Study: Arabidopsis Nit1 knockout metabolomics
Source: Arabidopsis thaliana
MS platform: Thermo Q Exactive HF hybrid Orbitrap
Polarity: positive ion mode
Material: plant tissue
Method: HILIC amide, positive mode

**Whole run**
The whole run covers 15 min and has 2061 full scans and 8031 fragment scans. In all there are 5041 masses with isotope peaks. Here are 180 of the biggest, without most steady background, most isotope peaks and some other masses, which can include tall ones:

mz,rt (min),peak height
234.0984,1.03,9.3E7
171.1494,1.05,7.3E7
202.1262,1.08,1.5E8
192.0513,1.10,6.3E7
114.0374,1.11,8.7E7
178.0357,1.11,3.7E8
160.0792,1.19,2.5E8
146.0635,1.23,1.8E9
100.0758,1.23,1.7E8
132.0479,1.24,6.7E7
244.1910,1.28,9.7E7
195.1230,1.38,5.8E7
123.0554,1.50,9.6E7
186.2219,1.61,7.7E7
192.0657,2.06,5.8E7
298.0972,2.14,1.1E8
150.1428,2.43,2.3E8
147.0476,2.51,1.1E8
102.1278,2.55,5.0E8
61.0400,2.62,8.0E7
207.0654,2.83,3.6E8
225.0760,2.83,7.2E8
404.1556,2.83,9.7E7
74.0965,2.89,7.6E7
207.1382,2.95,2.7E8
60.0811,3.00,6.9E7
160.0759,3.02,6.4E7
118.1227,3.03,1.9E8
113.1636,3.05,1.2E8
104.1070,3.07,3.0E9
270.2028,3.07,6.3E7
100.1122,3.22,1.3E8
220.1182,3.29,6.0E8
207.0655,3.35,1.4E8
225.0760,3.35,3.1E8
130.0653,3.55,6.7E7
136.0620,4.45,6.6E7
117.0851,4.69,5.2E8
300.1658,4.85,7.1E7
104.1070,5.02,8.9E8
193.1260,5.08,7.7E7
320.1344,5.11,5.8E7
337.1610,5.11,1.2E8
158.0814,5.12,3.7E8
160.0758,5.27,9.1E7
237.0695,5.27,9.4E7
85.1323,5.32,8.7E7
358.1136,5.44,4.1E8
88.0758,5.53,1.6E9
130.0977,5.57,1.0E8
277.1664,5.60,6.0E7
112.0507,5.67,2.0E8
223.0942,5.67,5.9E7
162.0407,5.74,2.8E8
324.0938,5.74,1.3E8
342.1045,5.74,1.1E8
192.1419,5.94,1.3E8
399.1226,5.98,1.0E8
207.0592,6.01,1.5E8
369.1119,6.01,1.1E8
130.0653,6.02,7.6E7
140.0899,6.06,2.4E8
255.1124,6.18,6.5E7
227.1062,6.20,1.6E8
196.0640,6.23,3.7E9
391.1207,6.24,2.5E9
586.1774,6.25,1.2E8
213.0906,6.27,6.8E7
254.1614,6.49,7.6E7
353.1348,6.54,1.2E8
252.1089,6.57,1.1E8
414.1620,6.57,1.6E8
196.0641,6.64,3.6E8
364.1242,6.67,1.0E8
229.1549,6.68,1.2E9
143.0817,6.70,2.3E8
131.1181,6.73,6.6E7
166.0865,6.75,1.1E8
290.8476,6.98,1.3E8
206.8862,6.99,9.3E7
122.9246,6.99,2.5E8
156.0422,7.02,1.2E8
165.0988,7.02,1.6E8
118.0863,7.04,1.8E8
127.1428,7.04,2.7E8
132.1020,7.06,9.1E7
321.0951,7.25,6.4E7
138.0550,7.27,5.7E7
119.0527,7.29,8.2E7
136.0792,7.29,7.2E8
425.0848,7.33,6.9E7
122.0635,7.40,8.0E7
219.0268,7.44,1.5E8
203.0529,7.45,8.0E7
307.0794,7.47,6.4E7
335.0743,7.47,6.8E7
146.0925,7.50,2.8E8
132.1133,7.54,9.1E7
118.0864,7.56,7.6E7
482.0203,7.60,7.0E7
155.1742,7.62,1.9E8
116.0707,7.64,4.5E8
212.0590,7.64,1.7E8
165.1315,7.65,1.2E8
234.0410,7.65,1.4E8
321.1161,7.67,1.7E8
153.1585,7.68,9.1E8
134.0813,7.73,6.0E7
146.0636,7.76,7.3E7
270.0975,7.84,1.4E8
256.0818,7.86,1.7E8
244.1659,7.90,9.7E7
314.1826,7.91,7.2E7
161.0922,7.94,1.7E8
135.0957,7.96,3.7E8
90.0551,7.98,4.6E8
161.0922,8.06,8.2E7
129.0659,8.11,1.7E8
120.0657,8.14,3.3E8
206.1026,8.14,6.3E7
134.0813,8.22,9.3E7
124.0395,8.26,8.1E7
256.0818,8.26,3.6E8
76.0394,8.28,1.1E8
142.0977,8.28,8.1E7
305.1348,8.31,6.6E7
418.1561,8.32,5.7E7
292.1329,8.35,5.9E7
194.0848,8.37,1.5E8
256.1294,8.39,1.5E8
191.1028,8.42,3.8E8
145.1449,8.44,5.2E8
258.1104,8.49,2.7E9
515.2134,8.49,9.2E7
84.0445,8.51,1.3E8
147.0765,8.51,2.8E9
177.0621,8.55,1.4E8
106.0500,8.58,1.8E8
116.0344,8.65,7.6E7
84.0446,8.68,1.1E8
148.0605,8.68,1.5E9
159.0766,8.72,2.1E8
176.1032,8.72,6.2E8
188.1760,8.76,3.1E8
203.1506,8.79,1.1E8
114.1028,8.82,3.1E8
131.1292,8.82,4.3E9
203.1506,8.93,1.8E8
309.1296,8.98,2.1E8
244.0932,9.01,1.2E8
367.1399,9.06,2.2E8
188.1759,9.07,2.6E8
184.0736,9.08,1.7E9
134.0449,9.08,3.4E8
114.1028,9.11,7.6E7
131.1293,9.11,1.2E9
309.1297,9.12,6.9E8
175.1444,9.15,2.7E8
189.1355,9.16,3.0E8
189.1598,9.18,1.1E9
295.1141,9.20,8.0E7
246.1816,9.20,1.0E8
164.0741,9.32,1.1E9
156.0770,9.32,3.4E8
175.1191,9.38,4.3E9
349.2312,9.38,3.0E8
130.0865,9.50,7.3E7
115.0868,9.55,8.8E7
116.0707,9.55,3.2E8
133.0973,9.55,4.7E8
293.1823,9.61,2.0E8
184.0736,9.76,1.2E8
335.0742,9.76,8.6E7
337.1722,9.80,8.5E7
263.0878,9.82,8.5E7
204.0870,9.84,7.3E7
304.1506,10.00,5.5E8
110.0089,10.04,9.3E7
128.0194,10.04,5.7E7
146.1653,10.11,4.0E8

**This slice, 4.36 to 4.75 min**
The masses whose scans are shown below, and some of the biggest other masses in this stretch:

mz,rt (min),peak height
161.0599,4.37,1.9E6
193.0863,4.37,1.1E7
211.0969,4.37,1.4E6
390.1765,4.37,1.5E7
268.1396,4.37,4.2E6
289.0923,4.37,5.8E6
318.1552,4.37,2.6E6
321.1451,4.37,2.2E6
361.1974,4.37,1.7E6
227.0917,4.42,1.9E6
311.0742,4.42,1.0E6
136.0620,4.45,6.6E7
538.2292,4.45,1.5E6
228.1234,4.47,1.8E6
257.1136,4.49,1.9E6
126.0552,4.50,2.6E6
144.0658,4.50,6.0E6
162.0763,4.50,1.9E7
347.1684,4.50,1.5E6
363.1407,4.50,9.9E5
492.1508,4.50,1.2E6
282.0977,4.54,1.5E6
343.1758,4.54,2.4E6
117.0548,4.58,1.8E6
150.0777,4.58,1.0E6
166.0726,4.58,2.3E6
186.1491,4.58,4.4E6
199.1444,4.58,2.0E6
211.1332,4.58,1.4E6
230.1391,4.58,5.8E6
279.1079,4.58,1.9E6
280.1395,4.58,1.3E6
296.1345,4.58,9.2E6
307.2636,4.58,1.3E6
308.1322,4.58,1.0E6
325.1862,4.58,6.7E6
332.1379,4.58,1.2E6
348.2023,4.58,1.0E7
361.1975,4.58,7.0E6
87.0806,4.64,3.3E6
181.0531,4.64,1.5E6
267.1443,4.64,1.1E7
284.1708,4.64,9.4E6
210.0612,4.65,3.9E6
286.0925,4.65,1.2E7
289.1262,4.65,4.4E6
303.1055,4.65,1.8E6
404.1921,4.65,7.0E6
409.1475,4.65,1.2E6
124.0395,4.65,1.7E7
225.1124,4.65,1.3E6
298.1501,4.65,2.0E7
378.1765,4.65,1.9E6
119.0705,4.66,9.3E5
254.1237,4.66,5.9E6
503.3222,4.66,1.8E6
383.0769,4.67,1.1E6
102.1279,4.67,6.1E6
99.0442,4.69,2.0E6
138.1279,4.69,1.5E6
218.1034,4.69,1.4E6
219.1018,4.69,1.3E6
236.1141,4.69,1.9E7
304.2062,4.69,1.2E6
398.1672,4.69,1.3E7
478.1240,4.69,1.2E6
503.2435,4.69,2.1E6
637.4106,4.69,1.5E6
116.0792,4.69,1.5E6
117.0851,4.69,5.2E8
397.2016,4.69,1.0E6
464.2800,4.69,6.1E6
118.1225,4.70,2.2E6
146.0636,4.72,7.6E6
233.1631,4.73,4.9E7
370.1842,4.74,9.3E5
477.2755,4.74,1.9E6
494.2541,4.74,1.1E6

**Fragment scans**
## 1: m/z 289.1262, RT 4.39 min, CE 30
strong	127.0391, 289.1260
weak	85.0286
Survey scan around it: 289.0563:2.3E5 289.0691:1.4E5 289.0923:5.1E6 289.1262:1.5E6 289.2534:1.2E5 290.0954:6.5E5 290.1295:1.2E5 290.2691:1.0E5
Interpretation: C11H22NaO7+; most likely C11H22O7 as [M+Na]+. No structure assigned. Another ion of the same compound would help confirm this. Confidence 0.92.
Annotated peaks:
- 85.0286 C4H5O2+
- 127.0391 C6H7O3+
- 289.1260 precursor

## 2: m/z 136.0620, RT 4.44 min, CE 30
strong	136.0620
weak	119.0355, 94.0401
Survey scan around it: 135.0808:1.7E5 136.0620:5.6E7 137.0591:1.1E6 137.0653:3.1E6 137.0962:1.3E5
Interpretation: Composition C5H6N5+; not identified further. Confidence 1.00.
Annotated peaks:
- 94.0401 C4H4N3+ loss of CH2N2
- 119.0355 C5H3N4+ loss of NH3
- 136.0620 precursor

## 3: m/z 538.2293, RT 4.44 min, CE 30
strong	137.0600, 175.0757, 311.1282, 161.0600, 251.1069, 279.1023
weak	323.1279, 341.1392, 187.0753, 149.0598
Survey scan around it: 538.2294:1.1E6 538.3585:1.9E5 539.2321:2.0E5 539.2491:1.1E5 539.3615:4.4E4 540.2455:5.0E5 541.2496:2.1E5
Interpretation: Putatively Dehydrodiconiferyl alcohol 4-O-beta-D-glucopyranoside (C26H32O11, [M+NH4]+): COc1cc(C2Oc3c(OC)cc(C=CCO)cc3C2CO)ccc1OC1OC(CO)C(O)C(O)C1O Stereochemistry is not determined.
Annotated peaks:
- 137.0600 C8H9O2+
- 149.0598 C9H9O2+
- 161.0600 C10H9O2+
- 175.0757 C11H11O2+
- 187.0753 C12H11O2+
- 251.1069 C17H15O2+
- 279.1023 C18H15O3+
- 311.1282 C19H19O4+
- 341.1392 C20H21O5+

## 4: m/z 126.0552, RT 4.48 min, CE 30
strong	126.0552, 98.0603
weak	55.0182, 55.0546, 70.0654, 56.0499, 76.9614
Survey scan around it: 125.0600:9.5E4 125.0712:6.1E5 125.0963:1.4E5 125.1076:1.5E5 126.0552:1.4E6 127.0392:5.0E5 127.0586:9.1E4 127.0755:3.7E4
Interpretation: Composition C6H8NO2+; not identified further. Confidence 1.00.
Annotated peaks:
- 55.0182 C3H3O+ loss of C3H5NO
- 55.0546 C4H7+ loss of C2HNO2
- 56.0499 C3H6N+ loss of C3H2O2
- 70.0654 C4H8N+ loss of C2O2
- 98.0603 C5H8NO+ loss of CO
- 126.0552 precursor

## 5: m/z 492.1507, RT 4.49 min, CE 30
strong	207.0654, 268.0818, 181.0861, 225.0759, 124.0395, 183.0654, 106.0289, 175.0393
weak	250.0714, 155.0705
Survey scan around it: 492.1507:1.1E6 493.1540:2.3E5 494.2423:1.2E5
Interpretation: Composition C23H26NO11+; not identified further. Confidence 0.97.
Annotated peaks:
- 106.0289 C6H4NO+
- 124.0395 C6H6NO2+
- 155.0705 C8H11O3+
- 175.0393 C10H7O3+
- 181.0861 C10H13O3+
- 183.0654 C9H11O4+
- 207.0654 C11H11O4+
- 225.0759 C11H13O5+
- 250.0714 C12H12NO5+
- 268.0818 C12H14NO6+

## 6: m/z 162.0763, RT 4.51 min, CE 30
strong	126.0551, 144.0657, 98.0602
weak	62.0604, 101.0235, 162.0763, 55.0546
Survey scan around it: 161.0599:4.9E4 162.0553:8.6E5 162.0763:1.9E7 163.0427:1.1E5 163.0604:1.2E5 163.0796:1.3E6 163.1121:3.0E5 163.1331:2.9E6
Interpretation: C6H12NO4+; most likely C6H11NO4 as [M+H]+. No structure assigned. Confidence 1.00.
Chance of each structure for C6H11NO4 [M+H]+:
- 4-(2-hydroxyethylamino)-4-oxobutanoic acid, O=C(O)CCC(=O)NCCO: 0.32
- 4-(2-aminoethoxy)-4-oxobutanoic acid, NCCOC(=O)CCC(=O)O: 0.10
- not listed: 0.58
Annotated peaks:
- 62.0604 C2H8NO+
- 98.0602 C5H8NO+ loss of CH2O2 + H2O
- 101.0235 C4H5O3+ loss of C2H7NO
- 126.0551 C6H8NO2+ loss of 2 H2O
- 144.0657 C6H10NO3+ loss of H2O
- 162.0763 precursor

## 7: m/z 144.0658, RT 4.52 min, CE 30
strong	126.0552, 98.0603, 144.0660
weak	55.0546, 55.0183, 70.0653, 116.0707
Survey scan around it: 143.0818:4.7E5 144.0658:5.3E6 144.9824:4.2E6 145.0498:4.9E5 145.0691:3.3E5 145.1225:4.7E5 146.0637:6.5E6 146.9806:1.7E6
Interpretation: Composition C6H10NO3+; not identified further. Confidence 1.00.
Annotated peaks:
- 55.0183 C3H3O+ loss of C3H7NO2
- 55.0546 C4H7+ loss of C2H3NO3
- 70.0653 C4H8N+ loss of C2H2O3
- 98.0603 C5H8NO+ loss of CH2O2
- 116.0707 C5H10NO2+ loss of CO
- 126.0552 C6H8NO2+ loss of H2O
- 144.0660 precursor

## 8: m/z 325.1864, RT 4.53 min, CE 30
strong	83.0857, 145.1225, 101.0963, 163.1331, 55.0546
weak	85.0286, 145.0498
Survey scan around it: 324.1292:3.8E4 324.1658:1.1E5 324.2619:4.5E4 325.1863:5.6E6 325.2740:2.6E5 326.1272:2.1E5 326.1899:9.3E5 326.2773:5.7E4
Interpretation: C14H29O8+; most likely C14H28O8 as [M+H]+. No structure assigned. Confidence 0.90.
Annotated peaks:
- 55.0546 C4H7+
- 83.0857 C6H11+
- 85.0286 C4H5O2+
- 101.0963 C6H13O+
- 145.1225 C8H17O2+
- 163.1331 C8H19O3+

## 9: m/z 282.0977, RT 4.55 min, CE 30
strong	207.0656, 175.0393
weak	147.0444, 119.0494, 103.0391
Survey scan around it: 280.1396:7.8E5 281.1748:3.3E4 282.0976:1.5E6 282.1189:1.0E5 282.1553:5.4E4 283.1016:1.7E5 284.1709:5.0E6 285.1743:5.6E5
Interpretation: Composition C13H16NO6+; not identified further. Confidence 1.00.
Annotated peaks:
- 119.0494 C8H7O+
- 147.0444 C9H7O2+
- 175.0393 C10H7O3+
- 207.0656 C11H11O4+ loss of C2H5NO2

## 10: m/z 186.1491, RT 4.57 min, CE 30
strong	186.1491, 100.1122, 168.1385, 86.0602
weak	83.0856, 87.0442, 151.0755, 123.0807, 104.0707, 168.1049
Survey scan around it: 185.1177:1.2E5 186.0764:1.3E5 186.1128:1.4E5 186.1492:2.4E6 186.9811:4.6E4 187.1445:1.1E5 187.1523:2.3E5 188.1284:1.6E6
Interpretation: Composition C10H20NO2+; not identified further. Confidence 1.00.
Annotated peaks:
- 83.0856 C6H11+
- 86.0602 C4H8NO+
- 87.0442 C4H7O2+ loss of C6H13N
- 100.1122 C6H14N+ loss of C4H6O2
- 104.0707 C4H10NO2+ loss of C6H10
- 123.0807 C8H11O+
- 168.1385 C10H18NO+ loss of H2O
- 186.1491 precursor

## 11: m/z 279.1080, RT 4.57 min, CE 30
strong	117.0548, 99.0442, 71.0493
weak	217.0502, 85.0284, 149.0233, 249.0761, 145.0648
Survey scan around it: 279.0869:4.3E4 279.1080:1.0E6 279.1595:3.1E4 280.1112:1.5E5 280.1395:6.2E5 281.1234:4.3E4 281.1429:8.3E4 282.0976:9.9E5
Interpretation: C11H19O8+; most likely C11H18O8 as [M+H]+. No structure assigned. Confidence 0.97.
Chance of each structure for C11H18O8 [M+H]+:
- CC(=O)CCC(=O)OC1OC(CO)C(O)C(O)C1O (in silico): 0.09
- Tuliposide A, C=C(CCO)C(=O)OC1OC(CO)C(O)C(O)C1O: 0.07
- not listed: 0.84
Annotated peaks:
- 71.0493 C4H7O+
- 99.0442 C5H7O2+
- 117.0548 C5H9O3+

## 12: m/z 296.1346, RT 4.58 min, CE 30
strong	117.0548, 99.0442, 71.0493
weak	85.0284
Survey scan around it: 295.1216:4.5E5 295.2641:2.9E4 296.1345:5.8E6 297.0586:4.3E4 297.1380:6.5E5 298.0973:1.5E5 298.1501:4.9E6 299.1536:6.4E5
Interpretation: Appears at about the same time as scan 11, and the two masses fit one molecule, C11H18O8, as [M+H]+ there and [M+NH4]+ here. That would make the ion C11H22NO8+.
Annotated peaks:
- 71.0493 C4H7O+
- 99.0442 C5H7O2+
- 117.0548 C5H9O3+

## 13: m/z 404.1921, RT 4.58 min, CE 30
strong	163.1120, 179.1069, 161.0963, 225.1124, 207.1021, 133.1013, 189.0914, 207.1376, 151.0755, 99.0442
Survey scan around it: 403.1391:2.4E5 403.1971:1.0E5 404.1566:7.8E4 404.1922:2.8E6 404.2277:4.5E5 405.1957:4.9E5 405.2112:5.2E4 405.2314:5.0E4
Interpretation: Composition C18H30NO9+; not identified further. Confidence 1.00.
Annotated peaks:
- 99.0442 C5H7O2+
- 133.1013 C10H13+
- 151.0755 C9H11O2+
- 161.0963 C11H13O+
- 163.1120 C11H15O+
- 179.1069 C11H15O2+
- 189.0914 C12H13O2+
- 207.1021 C12H15O3+
- 207.1376 C13H19O2+
- 225.1124 C12H17O4+

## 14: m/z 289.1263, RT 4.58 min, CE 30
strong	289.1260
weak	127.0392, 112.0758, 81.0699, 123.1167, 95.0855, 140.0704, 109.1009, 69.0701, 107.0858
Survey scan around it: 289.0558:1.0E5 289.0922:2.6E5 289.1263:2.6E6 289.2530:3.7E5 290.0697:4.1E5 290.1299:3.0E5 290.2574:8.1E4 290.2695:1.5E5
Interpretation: C11H22NaO7+; most likely C11H22O7 as [M+Na]+. No structure assigned. Another ion of the same compound would help confirm this. Confidence 0.92.
Annotated peaks:
- 69.0701 C5H9+
- 81.0699 C6H9+
- 95.0855 C7H11+
- 107.0858 C8H11+
- 109.1009 C8H13+
- 123.1167 C9H15+
- 127.0392 C6H7O3+
- 289.1260 precursor

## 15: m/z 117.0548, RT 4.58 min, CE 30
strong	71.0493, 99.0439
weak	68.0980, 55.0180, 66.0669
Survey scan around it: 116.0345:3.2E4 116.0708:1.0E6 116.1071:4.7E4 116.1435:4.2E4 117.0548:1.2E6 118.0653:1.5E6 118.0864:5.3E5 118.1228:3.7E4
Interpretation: Comes out with scan 11, which has this ion among its fragments, so it may be a piece formed before the scan. From this scan alone: Composition C5H9O3+; not identified further. Confidence 1.00.
Annotated peaks:
- 55.0180 C3H3O+ loss of C2H6O2
- 71.0493 C4H7O+ loss of CH2O2
- 99.0439 C5H7O2+ loss of H2O

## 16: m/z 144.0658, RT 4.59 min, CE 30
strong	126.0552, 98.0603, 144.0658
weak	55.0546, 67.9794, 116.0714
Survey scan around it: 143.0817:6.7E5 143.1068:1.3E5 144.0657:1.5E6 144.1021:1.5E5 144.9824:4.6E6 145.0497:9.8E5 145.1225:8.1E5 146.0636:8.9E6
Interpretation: Composition C6H10NO3+; not identified further. Confidence 1.00.
Annotated peaks:
- 55.0546 C4H7+ loss of C2H3NO3
- 98.0603 C5H8NO+ loss of CH2O2
- 126.0552 C6H8NO2+ loss of H2O
- 144.0658 precursor

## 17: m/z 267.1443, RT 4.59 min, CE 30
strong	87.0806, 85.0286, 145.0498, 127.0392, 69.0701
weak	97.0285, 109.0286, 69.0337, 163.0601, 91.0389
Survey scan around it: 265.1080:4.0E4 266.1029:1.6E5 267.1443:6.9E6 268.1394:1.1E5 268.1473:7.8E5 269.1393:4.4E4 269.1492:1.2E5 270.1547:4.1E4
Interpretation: Appears at about the same time as scan 1, and together they fit one molecule, C11H22O7, as [M+Na]+ there and [M+H]+ here. So this ion is probably C11H23O7+.
Chance of each structure for C11H22O7 [M+H]+:
- 2-(hydroxymethyl)-6-(4-hydroxypentoxy)oxane-3,4,5-triol, CC(O)CCCOC1OC(CO)C(O)C(O)C1O: 0.15
- CC(CCO)COC1OC(CO)C(O)C(O)C1O (in silico): 0.03
- not listed: 0.82
Annotated peaks:
- 69.0337 C4H5O+
- 69.0701 C5H9+
- 85.0286 C4H5O2+
- 87.0806 C5H11O+
- 97.0285 C5H5O2+
- 109.0286 C6H5O2+
- 127.0392 C6H7O3+
- 145.0498 C6H9O4+

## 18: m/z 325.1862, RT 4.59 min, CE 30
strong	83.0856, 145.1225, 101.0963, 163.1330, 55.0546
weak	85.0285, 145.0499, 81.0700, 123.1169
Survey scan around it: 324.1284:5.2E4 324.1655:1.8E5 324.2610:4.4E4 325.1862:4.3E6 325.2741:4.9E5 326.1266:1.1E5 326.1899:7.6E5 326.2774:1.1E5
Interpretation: C14H29O8+; most likely C14H28O8 as [M+H]+. No structure assigned. Confidence 0.90.
Annotated peaks:
- 55.0546 C4H7+
- 83.0856 C6H11+
- 85.0285 C4H5O2+
- 101.0963 C6H13O+
- 145.1225 C8H17O2+
- 163.1330 C8H19O3+

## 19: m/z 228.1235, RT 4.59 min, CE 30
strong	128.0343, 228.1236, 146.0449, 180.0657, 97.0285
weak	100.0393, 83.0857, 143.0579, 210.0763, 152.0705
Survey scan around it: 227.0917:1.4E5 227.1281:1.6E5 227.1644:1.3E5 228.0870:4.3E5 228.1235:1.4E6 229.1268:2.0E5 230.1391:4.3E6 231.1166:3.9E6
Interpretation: Composition C11H18NO4+; not identified further. Confidence 1.00.
Annotated peaks:
- 83.0857 C6H11+
- 97.0285 C5H5O2+
- 100.0393 C4H6NO2+
- 128.0343 C5H6NO3+
- 146.0449 C5H8NO4+ loss of C6H10
- 180.0657 C9H10NO3+
- 228.1236 precursor

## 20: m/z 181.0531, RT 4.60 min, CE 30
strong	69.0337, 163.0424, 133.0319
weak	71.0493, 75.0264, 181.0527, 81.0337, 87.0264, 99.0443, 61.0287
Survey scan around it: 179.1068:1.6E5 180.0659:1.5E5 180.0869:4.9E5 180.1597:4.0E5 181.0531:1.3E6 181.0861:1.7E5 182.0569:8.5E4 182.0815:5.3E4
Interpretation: C6H13O4S+; most likely C6H12O4S as [M+H]+. No structure assigned. Confidence 0.85.
Chance of each structure for C6H12O4S [M+H]+:
- C[S+]([O-])C=CC(O)C(O)CO (in silico): 0.07
- 5-(hydroxymethyl)-3-methylsulfanyloxolane-2,4-diol, CSC1C(O)OC(CO)C1O: 0.04
- 2-(hydroxymethyl)-4-methylsulfanyloxolane-3,4-diol, CSC1(O)COC(CO)C1O: 0.03
- not listed: 0.86
Annotated peaks:
- 61.0287 C2H5O2+
- 69.0337 C4H5O+
- 71.0493 C4H7O+
- 75.0264 C3H7S+
- 81.0337 C5H5O+
- 87.0264 C4H7S+ loss of C2H6O4
- 99.0443 C5H7O2+
- 133.0319 C5H9O2S+ loss of CH4O2
- 163.0424 C6H11O3S+ loss of H2O
- 181.0527 precursor

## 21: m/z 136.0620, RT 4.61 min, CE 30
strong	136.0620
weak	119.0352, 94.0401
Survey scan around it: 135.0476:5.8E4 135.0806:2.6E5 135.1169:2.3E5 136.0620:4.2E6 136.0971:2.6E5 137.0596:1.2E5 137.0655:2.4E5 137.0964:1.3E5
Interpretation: Composition C5H6N5+; not identified further. Confidence 1.00.
Annotated peaks:
- 94.0401 C4H4N3+ loss of CH2N2
- 119.0352 C5H3N4+ loss of NH3
- 136.0620 precursor

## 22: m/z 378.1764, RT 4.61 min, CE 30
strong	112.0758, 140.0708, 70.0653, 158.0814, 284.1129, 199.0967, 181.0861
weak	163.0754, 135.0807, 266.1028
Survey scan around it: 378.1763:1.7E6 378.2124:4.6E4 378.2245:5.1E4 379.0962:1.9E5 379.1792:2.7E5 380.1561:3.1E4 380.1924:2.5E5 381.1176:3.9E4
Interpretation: Composition C16H28NO9+; not identified further. Confidence 0.97.
Annotated peaks:
- 70.0653 C4H8N+
- 112.0758 C6H10NO+
- 135.0807 C9H11O+
- 140.0708 C7H10NO2+
- 158.0814 C7H12NO3+
- 163.0754 C10H11O2+
- 181.0861 C10H13O3+
- 199.0967 C10H15O4+
- 266.1028 C13H16NO5+
- 284.1129 C13H18NO6+

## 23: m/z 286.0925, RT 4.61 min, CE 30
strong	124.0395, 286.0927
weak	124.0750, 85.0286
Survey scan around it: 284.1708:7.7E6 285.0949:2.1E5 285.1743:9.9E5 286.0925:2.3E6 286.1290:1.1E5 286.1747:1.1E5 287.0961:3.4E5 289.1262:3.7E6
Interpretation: Composition C12H16NO7+; not identified further. Confidence 1.00.
Annotated peaks:
- 124.0395 C6H6NO2+
- 286.0927 precursor

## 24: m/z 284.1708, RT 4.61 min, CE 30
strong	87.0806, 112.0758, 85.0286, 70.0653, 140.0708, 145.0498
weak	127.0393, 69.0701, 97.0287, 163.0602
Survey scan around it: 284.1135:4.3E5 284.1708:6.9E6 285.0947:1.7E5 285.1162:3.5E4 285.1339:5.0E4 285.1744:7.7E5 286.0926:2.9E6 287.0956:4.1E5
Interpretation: This mass peaks at the same time as that of scan 1, and together they fit one molecule, C11H22O7, as [M+Na]+ there and [M+NH4]+ here. So this ion is probably C11H26NO7+.
Annotated peaks:
- 69.0701 C5H9+
- 85.0286 C4H5O2+
- 87.0806 C5H11O+
- 97.0287 C5H5O2+
- 127.0393 C6H7O3+
- 145.0498 C6H9O4+

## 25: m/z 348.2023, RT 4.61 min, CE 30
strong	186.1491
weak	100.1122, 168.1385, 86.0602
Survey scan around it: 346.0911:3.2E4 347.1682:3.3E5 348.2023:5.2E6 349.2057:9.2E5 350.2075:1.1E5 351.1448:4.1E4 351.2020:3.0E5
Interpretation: Composition C16H30NO7+; not identified further. Confidence 1.00.
Annotated peaks:
- 86.0602 C4H8NO+
- 100.1122 C6H14N+
- 168.1385 C10H18NO+
- 186.1491 C10H20NO2+

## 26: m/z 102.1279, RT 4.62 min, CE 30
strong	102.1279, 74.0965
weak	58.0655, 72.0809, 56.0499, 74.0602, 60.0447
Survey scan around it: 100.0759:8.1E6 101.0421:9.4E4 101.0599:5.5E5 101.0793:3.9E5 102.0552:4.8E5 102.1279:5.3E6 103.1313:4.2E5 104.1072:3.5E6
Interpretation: C6H16N+; most likely C6H15N as [M+H]+. No structure assigned. Confidence 0.92. Class: Organonitrogen compounds.
Chance of each structure for C6H15N [M+H]+:
- Triethylamine, CCN(CC)CC: 0.45
- not listed: 0.55
Annotated peaks:
- 58.0655 C3H8N+ loss of C3H8
- 72.0809 C4H10N+ loss of C2H6
- 74.0965 C4H12N+ loss of C2H4
- 102.1279 precursor

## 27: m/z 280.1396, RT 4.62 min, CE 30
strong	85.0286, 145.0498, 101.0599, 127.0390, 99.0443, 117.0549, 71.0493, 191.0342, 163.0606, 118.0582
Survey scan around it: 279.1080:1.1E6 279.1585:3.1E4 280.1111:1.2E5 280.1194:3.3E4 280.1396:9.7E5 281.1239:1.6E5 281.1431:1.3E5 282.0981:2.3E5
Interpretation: C11H22NO7+; most likely C11H18O7 as [M+NH4]+. No structure assigned. Confidence 0.99.
Annotated peaks:
- 71.0493 C4H7O+
- 85.0286 C4H5O2+
- 99.0443 C5H7O2+
- 101.0599 C5H9O2+
- 117.0549 C5H9O3+
- 127.0390 C6H7O3+
- 145.0498 C6H9O4+
- 163.0606 C6H11O5+

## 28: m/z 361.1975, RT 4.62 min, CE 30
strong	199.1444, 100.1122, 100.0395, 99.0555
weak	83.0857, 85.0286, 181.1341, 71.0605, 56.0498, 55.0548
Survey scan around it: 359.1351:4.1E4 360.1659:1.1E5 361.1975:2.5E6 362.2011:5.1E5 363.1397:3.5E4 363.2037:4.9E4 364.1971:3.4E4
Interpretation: C16H29N2O7+; most likely C16H28N2O7 as [M+H]+. No structure assigned. Confidence 0.96.
Annotated peaks:
- 83.0857 C6H11+
- 99.0555 C4H7N2O+
- 100.0395 C4H6NO2+
- 100.1122 C6H14N+
- 199.1444 C10H19N2O2+

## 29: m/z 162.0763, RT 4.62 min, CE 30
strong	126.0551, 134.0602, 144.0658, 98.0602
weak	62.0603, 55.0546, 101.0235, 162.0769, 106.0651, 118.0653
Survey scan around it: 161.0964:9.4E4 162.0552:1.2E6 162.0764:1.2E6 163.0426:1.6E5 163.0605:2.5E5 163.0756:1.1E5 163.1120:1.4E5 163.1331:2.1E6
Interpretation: C6H12NO4+; most likely C6H11NO4 as [M+H]+. No structure assigned. Confidence 0.99.
Chance of each structure for C6H11NO4 [M+H]+:
- 4-(2-aminoethoxy)-4-oxobutanoic acid, NCCOC(=O)CCC(=O)O: 0.10
- 4-(2-hydroxyethylamino)-4-oxobutanoic acid, O=C(O)CCC(=O)NCCO: 0.07
- not listed: 0.83
Annotated peaks:
- 55.0546 C4H7+
- 62.0603 C2H8NO+
- 98.0602 C5H8NO+ loss of CH2O2 + H2O
- 101.0235 C4H5O3+ loss of C2H7NO
- 126.0551 C6H8NO2+ loss of 2 H2O
- 144.0658 C6H10NO3+ loss of H2O
- 162.0769 precursor

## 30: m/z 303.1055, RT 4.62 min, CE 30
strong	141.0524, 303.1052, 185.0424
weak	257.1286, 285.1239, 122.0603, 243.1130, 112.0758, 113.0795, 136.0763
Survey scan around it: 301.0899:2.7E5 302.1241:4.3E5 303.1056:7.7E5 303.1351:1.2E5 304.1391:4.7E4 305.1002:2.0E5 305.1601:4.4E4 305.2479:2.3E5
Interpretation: C11H20NaO8+; most likely C11H20O8 as [M+Na]+. No structure assigned. Another ion of the same compound would help confirm this. Confidence 0.92.
Annotated peaks:
- 141.0524 C5H10NaO3+
- 185.0424 C6H10NaO5+
- 303.1052 precursor

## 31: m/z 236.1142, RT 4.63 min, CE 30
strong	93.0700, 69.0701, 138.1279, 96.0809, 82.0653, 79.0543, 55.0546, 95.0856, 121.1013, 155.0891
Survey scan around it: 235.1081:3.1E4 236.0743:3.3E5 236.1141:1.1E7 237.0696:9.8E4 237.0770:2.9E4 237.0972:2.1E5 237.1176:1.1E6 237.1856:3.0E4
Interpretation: Tentative composition C10H22NOS2+. Confidence 0.58.
Annotated peaks:
- 55.0546 C4H7+
- 69.0701 C5H9+
- 79.0543 C6H7+
- 82.0653 C5H8N+
- 93.0700 C7H9+
- 95.0856 C7H11+
- 96.0809 C6H10N+
- 121.1013 C9H13+
- 138.1279 C9H16N+
- 155.0891 C9H15S+

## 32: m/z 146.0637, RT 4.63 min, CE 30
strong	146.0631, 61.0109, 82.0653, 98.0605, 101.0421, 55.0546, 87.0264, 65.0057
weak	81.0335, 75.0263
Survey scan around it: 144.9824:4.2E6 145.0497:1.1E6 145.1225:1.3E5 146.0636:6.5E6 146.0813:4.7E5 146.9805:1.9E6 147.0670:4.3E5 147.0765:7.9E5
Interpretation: Composition C6H12NOS+; not identified further. Confidence 1.00.
Annotated peaks:
- 55.0546 C4H7+ loss of C2H5NOS
- 61.0109 C2H5S+ loss of C4H7NO
- 65.0057 CH5OS+ loss of C5H7N
- 75.0263 C3H7S+ loss of C3H5NO
- 81.0335 C5H5O+
- 82.0653 C5H8N+ loss of CH4OS
- 87.0264 C4H7S+ loss of C2H5NO
- 98.0605 C5H8NO+ loss of CH4S
- 101.0421 C5H9S+ loss of CH3NO
- 146.0631 precursor

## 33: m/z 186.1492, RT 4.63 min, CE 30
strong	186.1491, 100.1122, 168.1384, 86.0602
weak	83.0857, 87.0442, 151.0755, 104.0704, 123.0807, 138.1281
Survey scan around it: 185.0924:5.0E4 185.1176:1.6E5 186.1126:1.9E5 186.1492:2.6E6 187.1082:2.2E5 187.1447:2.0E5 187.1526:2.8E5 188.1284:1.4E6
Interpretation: Comes out with scan 25, which has this ion among its fragments, so it may be a piece broken off in the ion source. Going by this scan only: Composition C10H20NO2+; not identified further. Confidence 1.00.
Annotated peaks:
- 83.0857 C6H11+
- 86.0602 C4H8NO+
- 87.0442 C4H7O2+ loss of C6H13N
- 100.1122 C6H14N+ loss of C4H6O2
- 104.0704 C4H10NO2+ loss of C6H10
- 168.1384 C10H18NO+ loss of H2O
- 186.1491 precursor

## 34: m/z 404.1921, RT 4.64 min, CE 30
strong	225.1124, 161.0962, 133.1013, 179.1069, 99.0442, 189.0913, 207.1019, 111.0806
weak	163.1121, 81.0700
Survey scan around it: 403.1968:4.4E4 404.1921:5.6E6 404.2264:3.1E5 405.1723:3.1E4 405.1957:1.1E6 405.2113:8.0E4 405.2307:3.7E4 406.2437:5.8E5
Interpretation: C18H30NO9+; most likely C18H26O9 as [M+NH4]+. No structure assigned. Confidence 1.00.
Annotated peaks:
- 81.0700 C6H9+
- 99.0442 C5H7O2+
- 111.0806 C7H11O+
- 133.1013 C10H13+
- 161.0962 C11H13O+
- 163.1121 C11H15O+
- 179.1069 C11H15O2+
- 189.0913 C12H13O2+
- 207.1019 C12H15O3+
- 225.1124 C12H17O4+

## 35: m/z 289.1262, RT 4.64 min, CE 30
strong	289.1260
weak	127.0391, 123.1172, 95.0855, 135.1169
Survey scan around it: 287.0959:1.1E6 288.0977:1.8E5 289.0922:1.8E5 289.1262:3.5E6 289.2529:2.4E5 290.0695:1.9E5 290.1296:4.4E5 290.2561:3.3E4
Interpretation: C11H22NaO7+; most likely C11H22O7 as [M+Na]+. No structure assigned. Another ion of the same compound would help confirm this. Confidence 0.92.
Annotated peaks:
- 95.0855 C7H11+
- 123.1172 C9H15+
- 127.0391 C6H7O3+
- 135.1169 C10H15+
- 289.1260 precursor

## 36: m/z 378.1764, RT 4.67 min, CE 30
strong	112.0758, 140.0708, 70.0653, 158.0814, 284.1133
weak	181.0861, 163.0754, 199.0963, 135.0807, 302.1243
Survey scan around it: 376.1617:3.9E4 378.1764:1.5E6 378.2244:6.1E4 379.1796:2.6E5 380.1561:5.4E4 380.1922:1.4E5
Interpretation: Composition C16H28NO9+; not identified further. Confidence 0.97. Class: Carboxylic acids and derivatives.
Annotated peaks:
- 70.0653 C4H8N+
- 112.0758 C6H10NO+
- 135.0807 C9H11O+
- 140.0708 C7H10NO2+
- 158.0814 C7H12NO3+
- 163.0754 C10H11O2+
- 181.0861 C10H13O3+
- 199.0963 C10H15O4+
- 284.1133 C13H18NO6+
- 302.1243 C13H20NO7+ loss of C3H8O2

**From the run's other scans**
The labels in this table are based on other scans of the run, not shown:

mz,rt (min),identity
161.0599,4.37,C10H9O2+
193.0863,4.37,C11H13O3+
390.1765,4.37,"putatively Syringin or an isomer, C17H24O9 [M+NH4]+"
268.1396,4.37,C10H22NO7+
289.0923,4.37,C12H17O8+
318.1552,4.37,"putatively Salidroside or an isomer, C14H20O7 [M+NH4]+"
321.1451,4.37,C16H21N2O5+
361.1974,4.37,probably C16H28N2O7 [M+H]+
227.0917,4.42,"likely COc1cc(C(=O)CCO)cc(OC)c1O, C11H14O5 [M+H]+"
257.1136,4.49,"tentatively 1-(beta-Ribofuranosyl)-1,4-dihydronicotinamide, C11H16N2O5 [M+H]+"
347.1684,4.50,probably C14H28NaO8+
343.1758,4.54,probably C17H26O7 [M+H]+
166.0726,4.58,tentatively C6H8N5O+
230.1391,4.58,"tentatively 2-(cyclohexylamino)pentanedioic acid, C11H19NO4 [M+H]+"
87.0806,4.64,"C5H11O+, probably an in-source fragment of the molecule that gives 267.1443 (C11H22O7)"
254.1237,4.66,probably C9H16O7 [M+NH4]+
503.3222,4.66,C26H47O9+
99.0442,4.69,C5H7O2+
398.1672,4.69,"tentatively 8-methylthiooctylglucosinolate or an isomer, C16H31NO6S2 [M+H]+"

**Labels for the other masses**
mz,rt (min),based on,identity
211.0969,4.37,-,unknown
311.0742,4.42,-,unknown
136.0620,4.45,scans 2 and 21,C5H6N5+
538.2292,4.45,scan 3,"putatively Dehydrodiconiferyl alcohol 4-O-beta-D-glucopyranoside or an isomer, C26H32O11 [M+NH4]+"
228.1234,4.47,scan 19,C11H18NO4+
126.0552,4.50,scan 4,C6H8NO2+
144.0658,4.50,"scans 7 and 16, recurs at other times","C6H10NO3+ (perhaps background, or a peak's tail)"
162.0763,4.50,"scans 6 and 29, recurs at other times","probably C6H11NO4 [M+H]+ (perhaps background, or a peak's tail)"
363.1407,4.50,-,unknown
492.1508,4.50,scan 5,C23H26NO11+
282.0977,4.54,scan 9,C13H16NO6+
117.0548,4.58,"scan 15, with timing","C5H9O3+, probably an in-source fragment of the molecule that gives 279.1079 (C11H18O8)"
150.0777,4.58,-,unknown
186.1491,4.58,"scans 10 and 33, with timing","C10H20NO2+, probably an in-source fragment of the molecule that gives 348.2023 (C16H30NO7+)"
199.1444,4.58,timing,probably an in-source fragment of the molecule that gives 361.1975 (C16H28N2O7)
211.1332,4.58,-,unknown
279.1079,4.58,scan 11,probably C11H18O8 [M+H]+
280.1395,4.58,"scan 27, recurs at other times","probably C11H18O7 [M+NH4]+ (perhaps background, or a peak's tail)"
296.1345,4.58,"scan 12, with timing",probably [M+NH4]+ of the molecule that gives 279.1079 (C11H18O8)
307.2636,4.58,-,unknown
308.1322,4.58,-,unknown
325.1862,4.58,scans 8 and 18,probably C14H28O8 [M+H]+
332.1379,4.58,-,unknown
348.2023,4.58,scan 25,C16H30NO7+
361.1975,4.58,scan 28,probably C16H28N2O7 [M+H]+
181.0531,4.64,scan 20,probably C6H12O4S [M+H]+
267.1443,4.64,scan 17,probably C11H22O7 [M+H]+
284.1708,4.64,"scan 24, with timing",probably [M+NH4]+ of the molecule that gives 267.1443 (C11H22O7)
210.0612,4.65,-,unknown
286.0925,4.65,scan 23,C12H16NO7+
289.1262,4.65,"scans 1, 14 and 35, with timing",probably [M+Na]+ of the molecule that gives 267.1443 (C11H22O7)
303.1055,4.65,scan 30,probably C11H20O8 [M+Na]+
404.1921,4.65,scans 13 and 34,probably C18H26O9 [M+NH4]+
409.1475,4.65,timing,probably [M+Na]+ of the molecule that gives 404.1921 (C18H26O9)
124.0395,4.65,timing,probably an in-source fragment of the molecule that gives 286.0925 (C12H16NO7+)
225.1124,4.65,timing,probably an in-source fragment of the molecule that gives 404.1921 (C18H26O9)
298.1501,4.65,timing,probably [M+NH4]+ of the molecule that gives 303.1055 (C11H20O8)
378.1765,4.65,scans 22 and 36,C16H28NO9+
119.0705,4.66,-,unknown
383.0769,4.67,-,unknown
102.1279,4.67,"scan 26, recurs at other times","probably C6H15N [M+H]+ (perhaps background, or a peak's tail)"
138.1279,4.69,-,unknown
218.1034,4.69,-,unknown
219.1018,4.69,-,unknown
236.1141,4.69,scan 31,tentatively C10H22NOS2+
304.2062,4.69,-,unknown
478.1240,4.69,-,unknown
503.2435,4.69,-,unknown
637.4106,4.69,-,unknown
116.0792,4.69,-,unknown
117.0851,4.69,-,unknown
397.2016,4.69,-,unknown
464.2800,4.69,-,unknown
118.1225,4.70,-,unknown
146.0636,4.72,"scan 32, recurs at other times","C6H12NOS+ (perhaps background, or a peak's tail)"
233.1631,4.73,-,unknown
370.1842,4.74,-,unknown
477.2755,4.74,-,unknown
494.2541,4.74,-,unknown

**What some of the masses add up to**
- At 4.58 min, 2 masses probably come from one molecule, C16H28N2O7: 361.1975 [M+H]+ and 199.1444 fragment.
- At 4.58 min, 3 masses probably come from one molecule, C11H18O8: 279.1079 [M+H]+, 296.1345 [M+NH4]+ and 117.0548 fragment.
- At 4.64 min, 4 masses probably come from one molecule, C11H22O7: 267.1443 [M+H]+, 289.1262 [M+Na]+, 284.1708 [M+NH4]+ and 87.0806 fragment.
- At 4.65 min, 3 masses probably come from one molecule, C18H26O9: 404.1921 [M+NH4]+, 409.1475 [M+Na]+ and 225.1124 fragment.
- At 4.65 min, 2 masses probably come from one molecule, C11H20O8: 303.1055 [M+Na]+ and 298.1501 [M+NH4]+.